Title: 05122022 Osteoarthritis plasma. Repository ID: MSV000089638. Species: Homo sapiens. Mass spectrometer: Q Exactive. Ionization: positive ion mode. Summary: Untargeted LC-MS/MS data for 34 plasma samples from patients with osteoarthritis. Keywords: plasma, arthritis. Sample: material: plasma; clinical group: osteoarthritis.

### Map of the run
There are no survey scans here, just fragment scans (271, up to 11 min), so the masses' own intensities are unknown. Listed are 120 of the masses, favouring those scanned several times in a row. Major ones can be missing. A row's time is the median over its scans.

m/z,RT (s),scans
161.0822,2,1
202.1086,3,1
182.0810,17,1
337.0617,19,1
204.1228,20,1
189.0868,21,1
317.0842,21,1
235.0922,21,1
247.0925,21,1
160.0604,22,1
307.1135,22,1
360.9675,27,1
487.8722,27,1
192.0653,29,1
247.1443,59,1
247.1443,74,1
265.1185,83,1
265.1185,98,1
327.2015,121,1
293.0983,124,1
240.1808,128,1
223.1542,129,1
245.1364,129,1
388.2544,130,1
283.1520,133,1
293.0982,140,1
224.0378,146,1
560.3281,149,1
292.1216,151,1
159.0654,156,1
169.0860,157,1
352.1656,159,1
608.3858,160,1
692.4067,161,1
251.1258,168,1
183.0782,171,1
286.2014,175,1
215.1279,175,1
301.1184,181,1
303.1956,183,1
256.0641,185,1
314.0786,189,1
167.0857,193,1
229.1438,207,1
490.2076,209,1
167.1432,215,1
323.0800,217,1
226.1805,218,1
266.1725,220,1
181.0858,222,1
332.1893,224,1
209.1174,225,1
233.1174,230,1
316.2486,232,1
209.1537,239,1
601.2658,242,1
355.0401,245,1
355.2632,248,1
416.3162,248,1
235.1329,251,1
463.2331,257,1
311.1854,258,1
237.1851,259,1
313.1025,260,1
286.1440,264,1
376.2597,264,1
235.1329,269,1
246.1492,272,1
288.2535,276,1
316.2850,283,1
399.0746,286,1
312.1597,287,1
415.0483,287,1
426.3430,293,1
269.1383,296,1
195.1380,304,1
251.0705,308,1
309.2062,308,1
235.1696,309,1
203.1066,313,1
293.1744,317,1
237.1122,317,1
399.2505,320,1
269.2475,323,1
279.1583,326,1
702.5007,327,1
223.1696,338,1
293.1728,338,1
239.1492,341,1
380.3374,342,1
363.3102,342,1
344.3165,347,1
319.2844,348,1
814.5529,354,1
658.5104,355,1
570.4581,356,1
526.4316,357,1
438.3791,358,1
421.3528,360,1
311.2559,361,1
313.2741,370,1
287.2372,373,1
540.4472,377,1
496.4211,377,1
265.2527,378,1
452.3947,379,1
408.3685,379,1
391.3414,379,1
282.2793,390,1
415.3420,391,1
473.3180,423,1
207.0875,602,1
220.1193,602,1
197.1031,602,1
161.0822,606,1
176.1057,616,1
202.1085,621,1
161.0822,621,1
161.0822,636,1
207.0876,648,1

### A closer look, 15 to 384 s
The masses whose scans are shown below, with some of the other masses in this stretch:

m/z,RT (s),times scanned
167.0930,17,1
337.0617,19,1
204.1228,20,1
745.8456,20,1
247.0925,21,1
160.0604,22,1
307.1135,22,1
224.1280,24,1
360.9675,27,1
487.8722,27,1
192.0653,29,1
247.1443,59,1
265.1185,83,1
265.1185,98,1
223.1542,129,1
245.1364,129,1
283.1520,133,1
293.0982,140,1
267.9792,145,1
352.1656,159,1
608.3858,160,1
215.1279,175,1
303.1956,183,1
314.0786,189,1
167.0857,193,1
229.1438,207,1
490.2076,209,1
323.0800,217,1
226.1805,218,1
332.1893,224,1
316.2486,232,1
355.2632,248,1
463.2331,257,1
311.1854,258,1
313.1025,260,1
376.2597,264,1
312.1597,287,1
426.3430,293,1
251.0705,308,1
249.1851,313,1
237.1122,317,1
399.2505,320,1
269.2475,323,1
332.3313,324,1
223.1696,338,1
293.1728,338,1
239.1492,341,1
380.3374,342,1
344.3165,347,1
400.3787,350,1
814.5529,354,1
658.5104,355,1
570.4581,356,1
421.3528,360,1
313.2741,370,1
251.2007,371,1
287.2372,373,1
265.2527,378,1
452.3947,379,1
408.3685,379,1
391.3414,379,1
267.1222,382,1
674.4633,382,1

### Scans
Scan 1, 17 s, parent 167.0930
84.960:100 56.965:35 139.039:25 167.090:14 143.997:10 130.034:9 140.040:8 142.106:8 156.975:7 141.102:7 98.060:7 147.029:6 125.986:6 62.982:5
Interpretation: Small ions: 98.060 C5H8NO+. Formula: undetermined. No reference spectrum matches.

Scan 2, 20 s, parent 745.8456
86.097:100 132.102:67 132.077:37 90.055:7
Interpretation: Small ions: 132.102 C6H14NO2+, 90.055 C3H8NO2+, 86.097 C5H12N+. Commonly read as 86.097 (leucine or isoleucine immonium), though other structures fit. Formula: undetermined. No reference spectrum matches.

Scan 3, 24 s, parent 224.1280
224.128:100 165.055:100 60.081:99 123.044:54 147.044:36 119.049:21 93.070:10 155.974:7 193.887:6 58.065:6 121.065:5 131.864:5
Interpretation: Likely tyrosine betaine, C[N+](C)(C)C(Cc1ccc(O)cc1)C(=O)O (C12H18NO3, [M]+).
Ranked candidates for C12H18NO3 [M]+:
  0.74 tyrosine betaine, C[N+](C)(C)C(Cc1ccc(O)cc1)C(=O)O
  0.26 something else
Assigned peaks:
  58.065 = C3H8N+
  60.081 = C3H10N+ protonated trimethylamine
  93.070 = C7H9+
  119.049 = C8H7O+
  121.065 = C8H9O+
  123.044 = C7H7O2+
  147.044 = C9H7O2+
  165.055 = C9H9O3+ from *C(Cc1ccc(O)cc1)C(=O)O
  224.128 = precursor

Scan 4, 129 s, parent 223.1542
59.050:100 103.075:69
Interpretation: Likely Tetraglyme, COCCOCCOCCOCCOC (C10H22O5, [M+H]+).
Ranked candidates for C10H22O5 [M+H]+:
  0.78 Tetraglyme, COCCOCCOCCOCCOC
  0.22 something else
Assigned peaks:
  59.050 = C3H7O+
  103.075 = C5H11O2+ from *CCOCCOC

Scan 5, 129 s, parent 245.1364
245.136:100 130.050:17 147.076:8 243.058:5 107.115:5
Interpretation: Comes out with scan 4, and together they fit one molecule, C10H22O5, as [M+H]+ there and [M+Na]+ here. The ion is then C10H22NaO5+.

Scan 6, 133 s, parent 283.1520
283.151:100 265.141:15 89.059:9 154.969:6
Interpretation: Tentative composition C13H24NaO5+.
Assigned peaks:
  89.059 = C4H9O2+
  265.141 = C13H22NaO4+ loss of H2O
  283.151 = precursor

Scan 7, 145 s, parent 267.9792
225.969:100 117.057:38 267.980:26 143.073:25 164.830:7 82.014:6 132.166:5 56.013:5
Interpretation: Precursor loses C2H2O to 225.969. Small ions: 56.013 C2H2NO+. Formula: undetermined. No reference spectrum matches.

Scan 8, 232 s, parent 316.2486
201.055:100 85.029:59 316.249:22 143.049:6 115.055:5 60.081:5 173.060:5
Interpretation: Ion formula C17H34NO4+; adduct and structure open. Some main peaks are unassigned, so the spectrum may be mixed.

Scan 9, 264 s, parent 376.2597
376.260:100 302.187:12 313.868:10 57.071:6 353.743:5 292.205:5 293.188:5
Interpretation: [M+H]+ of C21H33N3O3; best candidate, uncertain: CC(C)(C)C(=O)Nc1cc(NC(=O)C(C)(C)C)cc(NC(=O)C(C)(C)C)c1.

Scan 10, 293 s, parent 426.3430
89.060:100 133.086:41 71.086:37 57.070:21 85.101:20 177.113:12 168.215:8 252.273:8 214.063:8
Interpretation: [M+NH4]+ of C21H44O7; a weak lead is CCCCCCCCCOCCOCCOCCOCCOCCOCCO or something close to it.
Ranked candidates for C21H44O7 [M+NH4]+:
  0.37 CCCCCCCCCOCCOCCOCCOCCOCCOCCO
  0.04 CC(C)CCCCCCOCCOCCOCCOCCOCCOCCO (in silico)
  0.59 something else
Assigned peaks:
  57.070 = C4H9+
  71.086 = C5H11+
  85.101 = C6H13+
  89.060 = C4H9O2+
  133.086 = C6H13O3+
  177.113 = C8H17O4+

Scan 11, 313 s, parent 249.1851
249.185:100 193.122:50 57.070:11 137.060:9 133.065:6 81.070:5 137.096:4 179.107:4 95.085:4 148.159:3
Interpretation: Ion formula C16H25O2+; adduct and structure open.
Assigned peaks:
  57.070 = C4H9+
  81.070 = C6H9+
  95.085 = C7H11+
  133.065 = C9H9O+
  137.060 = C8H9O2+
  137.096 = C9H13O+
  179.107 = C11H15O2+ loss of C5H10
  193.122 = C12H17O2+ loss of C4H8
  249.185 = precursor

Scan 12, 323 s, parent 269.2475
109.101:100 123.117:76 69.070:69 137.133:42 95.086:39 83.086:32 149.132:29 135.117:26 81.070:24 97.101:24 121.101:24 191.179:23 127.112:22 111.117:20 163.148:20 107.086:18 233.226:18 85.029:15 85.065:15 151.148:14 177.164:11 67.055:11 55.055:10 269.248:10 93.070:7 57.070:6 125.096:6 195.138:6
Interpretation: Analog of FA 16:1; mass difference +14.0157, +CH2. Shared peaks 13, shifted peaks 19. Formula C17H32O2, [M+H]+. Suggests one more CH2 (methylated form or homolog). The scaffold is a hypothesis.
Assigned peaks:
  55.055 = C4H7+
  57.070 = C4H9+
  67.055 = C5H7+
  69.070 = C5H9+
  81.070 = C6H9+
  83.086 = C6H11+
  85.065 = C5H9O+
  93.070 = C7H9+
  95.086 = C7H11+
  97.101 = C7H13+
  107.086 = C8H11+
  109.101 = C8H13+
  111.117 = C8H15+
  121.101 = C9H13+
  123.117 = C9H15+
  125.096 = C8H13O+
  127.112 = C8H15O+
  135.117 = C10H15+
  137.133 = C10H17+
  151.148 = C11H19+
  191.179 = C14H23+
  269.248 = precursor

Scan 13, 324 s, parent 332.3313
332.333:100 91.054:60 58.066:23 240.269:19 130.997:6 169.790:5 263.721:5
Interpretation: Ion formula C23H42N+; adduct and structure open.
Assigned peaks:
  58.066 = C3H8N+
  91.054 = C7H7+
  240.269 = C16H34N+ loss of C7H8
  332.333 = precursor

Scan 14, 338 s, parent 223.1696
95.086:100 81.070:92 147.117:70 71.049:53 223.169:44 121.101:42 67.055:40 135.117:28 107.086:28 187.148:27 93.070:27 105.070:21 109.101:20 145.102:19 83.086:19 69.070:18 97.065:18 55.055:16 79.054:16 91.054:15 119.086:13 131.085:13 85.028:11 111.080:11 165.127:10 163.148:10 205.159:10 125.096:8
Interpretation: A weak lead: FA 14:2;O, C14H24O3, [M+H-H2O]+.
Assigned peaks:
  55.055 = C4H7+
  67.055 = C5H7+
  69.070 = C5H9+
  71.049 = C4H7O+
  79.054 = C6H7+
  81.070 = C6H9+
  83.086 = C6H11+
  85.028 = C4H5O2+
  91.054 = C7H7+
  93.070 = C7H9+
  95.086 = C7H11+
  97.065 = C6H9O+
  105.070 = C8H9+
  107.086 = C8H11+
  109.101 = C8H13+
  111.080 = C7H11O+
  119.086 = C9H11+
  121.101 = C9H13+
  125.096 = C8H13O+ loss of C6H10O
  135.117 = C10H15+ loss of C4H8O2
  145.102 = C11H13+
  147.117 = C11H15+ loss of C3H8O2
  163.148 = C12H19+ loss of C2H4O2
  165.127 = C11H17O+ loss of C3H6O
  187.148 = C14H19+ loss of 2 H2O
  205.159 = C14H21O+ loss of H2O
  223.169 = precursor

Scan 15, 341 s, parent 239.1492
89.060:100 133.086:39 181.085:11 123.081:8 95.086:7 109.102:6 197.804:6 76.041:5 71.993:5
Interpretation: Ion formula C10H23O6+; adduct and structure open. May be an in-source fragment.
Assigned peaks:
  89.060 = C4H9O2+
  95.086 = C7H11+
  109.102 = C8H13+
  123.081 = C8H11O+
  133.086 = C6H13O3+

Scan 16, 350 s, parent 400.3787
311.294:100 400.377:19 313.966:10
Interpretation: Ion formula C24H50NO3+; adduct and structure open.
Assigned peaks:
  311.294 = C20H39O2+ loss of C4H11NO
  400.377 = precursor

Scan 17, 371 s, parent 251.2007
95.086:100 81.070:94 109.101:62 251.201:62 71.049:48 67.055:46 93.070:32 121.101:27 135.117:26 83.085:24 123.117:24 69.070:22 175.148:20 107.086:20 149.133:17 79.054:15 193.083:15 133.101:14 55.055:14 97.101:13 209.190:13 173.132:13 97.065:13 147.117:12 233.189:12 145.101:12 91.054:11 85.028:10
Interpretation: Ion formula C16H27O2+; adduct and structure open.
Assigned peaks:
  55.055 = C4H7+
  67.055 = C5H7+
  69.070 = C5H9+
  71.049 = C4H7O+
  79.054 = C6H7+
  81.070 = C6H9+
  83.085 = C6H11+
  85.028 = C4H5O2+
  91.054 = C7H7+
  93.070 = C7H9+
  95.086 = C7H11+
  97.065 = C6H9O+
  97.101 = C7H13+
  107.086 = C8H11+
  109.101 = C8H13+
  121.101 = C9H13+
  123.117 = C9H15+
  133.101 = C10H13+
  135.117 = C10H15+
  147.117 = C11H15+
  149.133 = C11H17+
  173.132 = C13H17+
  175.148 = C13H19+ loss of C3H8O2
  209.190 = C14H25O+ loss of C2H2O
  233.189 = C16H25O+ loss of H2O
  251.201 = precursor

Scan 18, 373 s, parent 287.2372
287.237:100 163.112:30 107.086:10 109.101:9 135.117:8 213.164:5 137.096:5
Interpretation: C20H31O+; most likely C20H30O as [M+H]+. No structure assigned.
Assigned peaks:
  107.086 = C8H11+
  109.101 = C8H13+
  135.117 = C10H15+
  137.096 = C9H13O+
  163.112 = C11H15O+
  213.164 = C16H21+ loss of C4H10O
  287.237 = precursor

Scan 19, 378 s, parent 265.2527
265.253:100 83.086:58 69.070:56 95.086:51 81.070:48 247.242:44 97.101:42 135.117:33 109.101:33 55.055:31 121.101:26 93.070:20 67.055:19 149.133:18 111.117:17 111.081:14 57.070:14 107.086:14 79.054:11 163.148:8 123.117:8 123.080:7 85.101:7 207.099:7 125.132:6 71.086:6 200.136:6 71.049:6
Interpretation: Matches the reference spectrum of FA 18:1: C18H34O2, ion [M+H-H2O]+.
Assigned peaks:
  55.055 = C4H7+
  57.070 = C4H9+
  67.055 = C5H7+
  69.070 = C5H9+
  71.049 = C4H7O+
  71.086 = C5H11+
  79.054 = C6H7+
  81.070 = C6H9+
  83.086 = C6H11+
  85.101 = C6H13+
  93.070 = C7H9+
  95.086 = C7H11+
  97.101 = C7H13+
  107.086 = C8H11+
  109.101 = C8H13+
  111.081 = C7H11O+
  111.117 = C8H15+
  121.101 = C9H13+
  123.117 = C9H15+
  125.132 = C9H17+
  135.117 = C10H15+
  149.133 = C11H17+
  163.148 = C12H19+
  247.242 = C18H31+ loss of H2O
  265.253 = precursor

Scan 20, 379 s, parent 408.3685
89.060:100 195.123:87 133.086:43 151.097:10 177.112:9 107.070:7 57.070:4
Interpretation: [M+NH4]+ of C22H46O5; a weak lead is 2-[2-[2-(2-tetradecoxyethoxy)ethoxy]ethoxy]ethanol, CCCCCCCCCCCCCCOCCOCCOCCOCCO or something close to it.
Assigned peaks:
  57.070 = C4H9+
  107.070 = C4H11O3+
  151.097 = C6H15O4+
  195.123 = C8H19O5+

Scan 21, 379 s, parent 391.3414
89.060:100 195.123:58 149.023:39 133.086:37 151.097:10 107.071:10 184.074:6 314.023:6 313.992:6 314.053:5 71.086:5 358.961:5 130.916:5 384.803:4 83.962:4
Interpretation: Comes out with scan 20, and the two masses fit one molecule, C22H46O5, as [M+NH4]+ there and [M+H]+ here. [M+H]+ of C22H46O5; a weak lead is 2-[2-[2-(2-tetradecoxyethoxy)ethoxy]ethoxy]ethanol, CCCCCCCCCCCCCCOCCOCCOCCOCCO or something close to it.
Assigned peaks:
  71.086 = C5H11+
  107.071 = C4H11O3+
  151.097 = C6H15O4+
  195.123 = C8H19O5+

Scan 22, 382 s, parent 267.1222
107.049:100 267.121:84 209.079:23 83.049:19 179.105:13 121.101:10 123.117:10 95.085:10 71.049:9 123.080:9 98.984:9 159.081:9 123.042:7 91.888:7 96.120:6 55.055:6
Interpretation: Ion formula C14H19O5+; adduct and structure open. A better scan would help confirm this.
Assigned peaks:
  55.055 = C4H7+
  71.049 = C4H7O+
  83.049 = C5H7O+
  95.085 = C7H11+
  107.049 = C7H7O+
  121.101 = C9H13+
  123.080 = C8H11O+
  123.117 = C9H15+
  159.081 = C11H11O+
  267.121 = precursor

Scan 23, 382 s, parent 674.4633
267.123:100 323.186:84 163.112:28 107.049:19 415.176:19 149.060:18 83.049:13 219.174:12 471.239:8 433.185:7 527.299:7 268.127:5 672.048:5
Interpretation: Likely CC(C)(C)c1cc(CCC(=O)OCC(CO)(CO)COC(=O)CCc2cc(C(C)(C)C)c(O)c(C(C)(C)C)c2)cc(C(C)(C)C)c1O (C39H60O8, [M+NH4]+). Likely class: Benzene and substituted derivatives.
Ranked candidates for C39H60O8 [M+NH4]+:
  0.76 CC(C)(C)c1cc(CCC(=O)OCC(CO)(CO)COC(=O)CCc2cc(C(C)(C)C)c(O)c(C(C)(C)C)c2)cc(C(C)(C)C)c1O
  0.24 something else
Assigned peaks:
  83.049 = C5H7O+
  107.049 = C7H7O+ hydroxybenzyl
  149.060 = C9H9O2+
  163.112 = C11H15O+
  219.174 = C15H23O+ from *Cc1cc(C(C)(C)C)c(O)c(C(C)(C)C)c1
  267.123 = C14H19O5+
  323.186 = C18H27O5+
  433.185 = C23H29O8+

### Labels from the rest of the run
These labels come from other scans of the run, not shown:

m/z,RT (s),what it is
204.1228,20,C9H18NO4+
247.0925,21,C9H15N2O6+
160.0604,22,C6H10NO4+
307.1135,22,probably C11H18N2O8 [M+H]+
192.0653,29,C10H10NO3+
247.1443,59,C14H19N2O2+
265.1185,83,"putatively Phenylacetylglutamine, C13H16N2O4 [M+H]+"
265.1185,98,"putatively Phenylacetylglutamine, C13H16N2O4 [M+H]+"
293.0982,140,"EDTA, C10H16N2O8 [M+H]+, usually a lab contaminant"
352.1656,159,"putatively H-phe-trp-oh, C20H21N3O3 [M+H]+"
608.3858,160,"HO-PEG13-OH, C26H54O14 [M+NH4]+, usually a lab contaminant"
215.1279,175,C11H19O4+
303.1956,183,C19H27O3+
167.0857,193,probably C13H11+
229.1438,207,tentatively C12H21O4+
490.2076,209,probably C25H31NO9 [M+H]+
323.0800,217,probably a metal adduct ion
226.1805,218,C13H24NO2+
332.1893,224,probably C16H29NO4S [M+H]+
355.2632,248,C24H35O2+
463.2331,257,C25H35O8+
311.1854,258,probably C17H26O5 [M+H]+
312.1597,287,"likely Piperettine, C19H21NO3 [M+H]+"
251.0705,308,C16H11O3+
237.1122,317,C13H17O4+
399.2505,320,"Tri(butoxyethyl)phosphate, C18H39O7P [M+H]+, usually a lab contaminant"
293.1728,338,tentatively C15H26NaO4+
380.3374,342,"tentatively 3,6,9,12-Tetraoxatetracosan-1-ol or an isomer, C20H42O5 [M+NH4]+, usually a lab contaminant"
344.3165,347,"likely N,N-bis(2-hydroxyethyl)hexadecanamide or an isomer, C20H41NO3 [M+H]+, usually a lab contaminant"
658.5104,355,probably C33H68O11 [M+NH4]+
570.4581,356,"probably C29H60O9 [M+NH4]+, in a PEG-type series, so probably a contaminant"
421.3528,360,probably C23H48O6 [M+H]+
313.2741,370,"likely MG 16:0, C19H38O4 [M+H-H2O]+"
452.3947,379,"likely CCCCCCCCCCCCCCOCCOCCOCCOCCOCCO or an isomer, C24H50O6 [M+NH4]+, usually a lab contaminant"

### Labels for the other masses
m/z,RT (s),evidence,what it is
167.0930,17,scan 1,no label
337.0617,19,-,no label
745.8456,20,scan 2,no label
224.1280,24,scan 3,"likely tyrosine betaine, C12H18NO3 [M]+"
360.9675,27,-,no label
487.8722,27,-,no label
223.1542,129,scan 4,"likely Tetraglyme, C10H22O5 [M+H]+, usually a lab contaminant"
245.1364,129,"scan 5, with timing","probably [M+Na]+ of the molecule that gives 223.1542 (likely Tetraglyme), usually a lab contaminant"
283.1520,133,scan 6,tentatively C13H24NaO5+
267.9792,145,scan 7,no label
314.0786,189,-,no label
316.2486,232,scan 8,probably C17H34NO4+ (the spectrum may be mixed)
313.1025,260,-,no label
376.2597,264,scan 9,"tentatively CC(C)(C)C(=O)Nc1cc(NC(=O)C(C)(C)C)cc(NC(=O)C(C)(C)C)c1, C21H33N3O3 [M+H]+, usually a lab contaminant"
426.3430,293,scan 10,"tentatively CCCCCCCCCOCCOCCOCCOCCOCCOCCO or an isomer, C21H44O7 [M+NH4]+, usually a lab contaminant"
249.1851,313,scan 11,C16H25O2+
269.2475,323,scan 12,probably C17H32O2 [M+H]+
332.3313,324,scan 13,C23H42N+
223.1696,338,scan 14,"tentatively FA 14:2;O, C14H24O3 [M+H-H2O]+"
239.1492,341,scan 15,C10H23O6+
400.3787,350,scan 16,C24H50NO3+
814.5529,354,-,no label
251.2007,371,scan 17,C16H27O2+
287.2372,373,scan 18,probably C20H30O [M+H]+
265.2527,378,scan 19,"putatively FA 18:1, C18H34O2 [M+H-H2O]+"
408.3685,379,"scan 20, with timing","probably [M+NH4]+ of the molecule that gives 391.3414 (C22H46O5), usually a lab contaminant"
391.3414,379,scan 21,"tentatively 2-[2-[2-(2-tetradecoxyethoxy)ethoxy]ethoxy]ethanol or an isomer, C22H46O5 [M+H]+, usually a lab contaminant"
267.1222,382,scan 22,probably C14H19O5+
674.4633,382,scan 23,"likely CC(C)(C)c1cc(CCC(=O)OCC(CO)(CO)COC(=O)CCc2cc(C(C)(C)C)c(O)c(C(C)(C)C)c2)cc(C(C)(C)C)c1O, C39H60O8 [M+NH4]+, usually a lab contaminant"

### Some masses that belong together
- At 129 s, 2 masses probably come from one molecule, likely Tetraglyme (C10H22O5), usually a lab contaminant: 223.1542 [M+H]+ and 245.1364 [M+Na]+.
- At 379 s, 2 masses probably come from one molecule, tentatively 2-[2-[2-(2-tetradecoxyethoxy)ethoxy]ethoxy]ethanol or an isomer (C22H46O5), usually a lab contaminant: 391.3414 [M+H]+ and 408.3685 [M+NH4]+.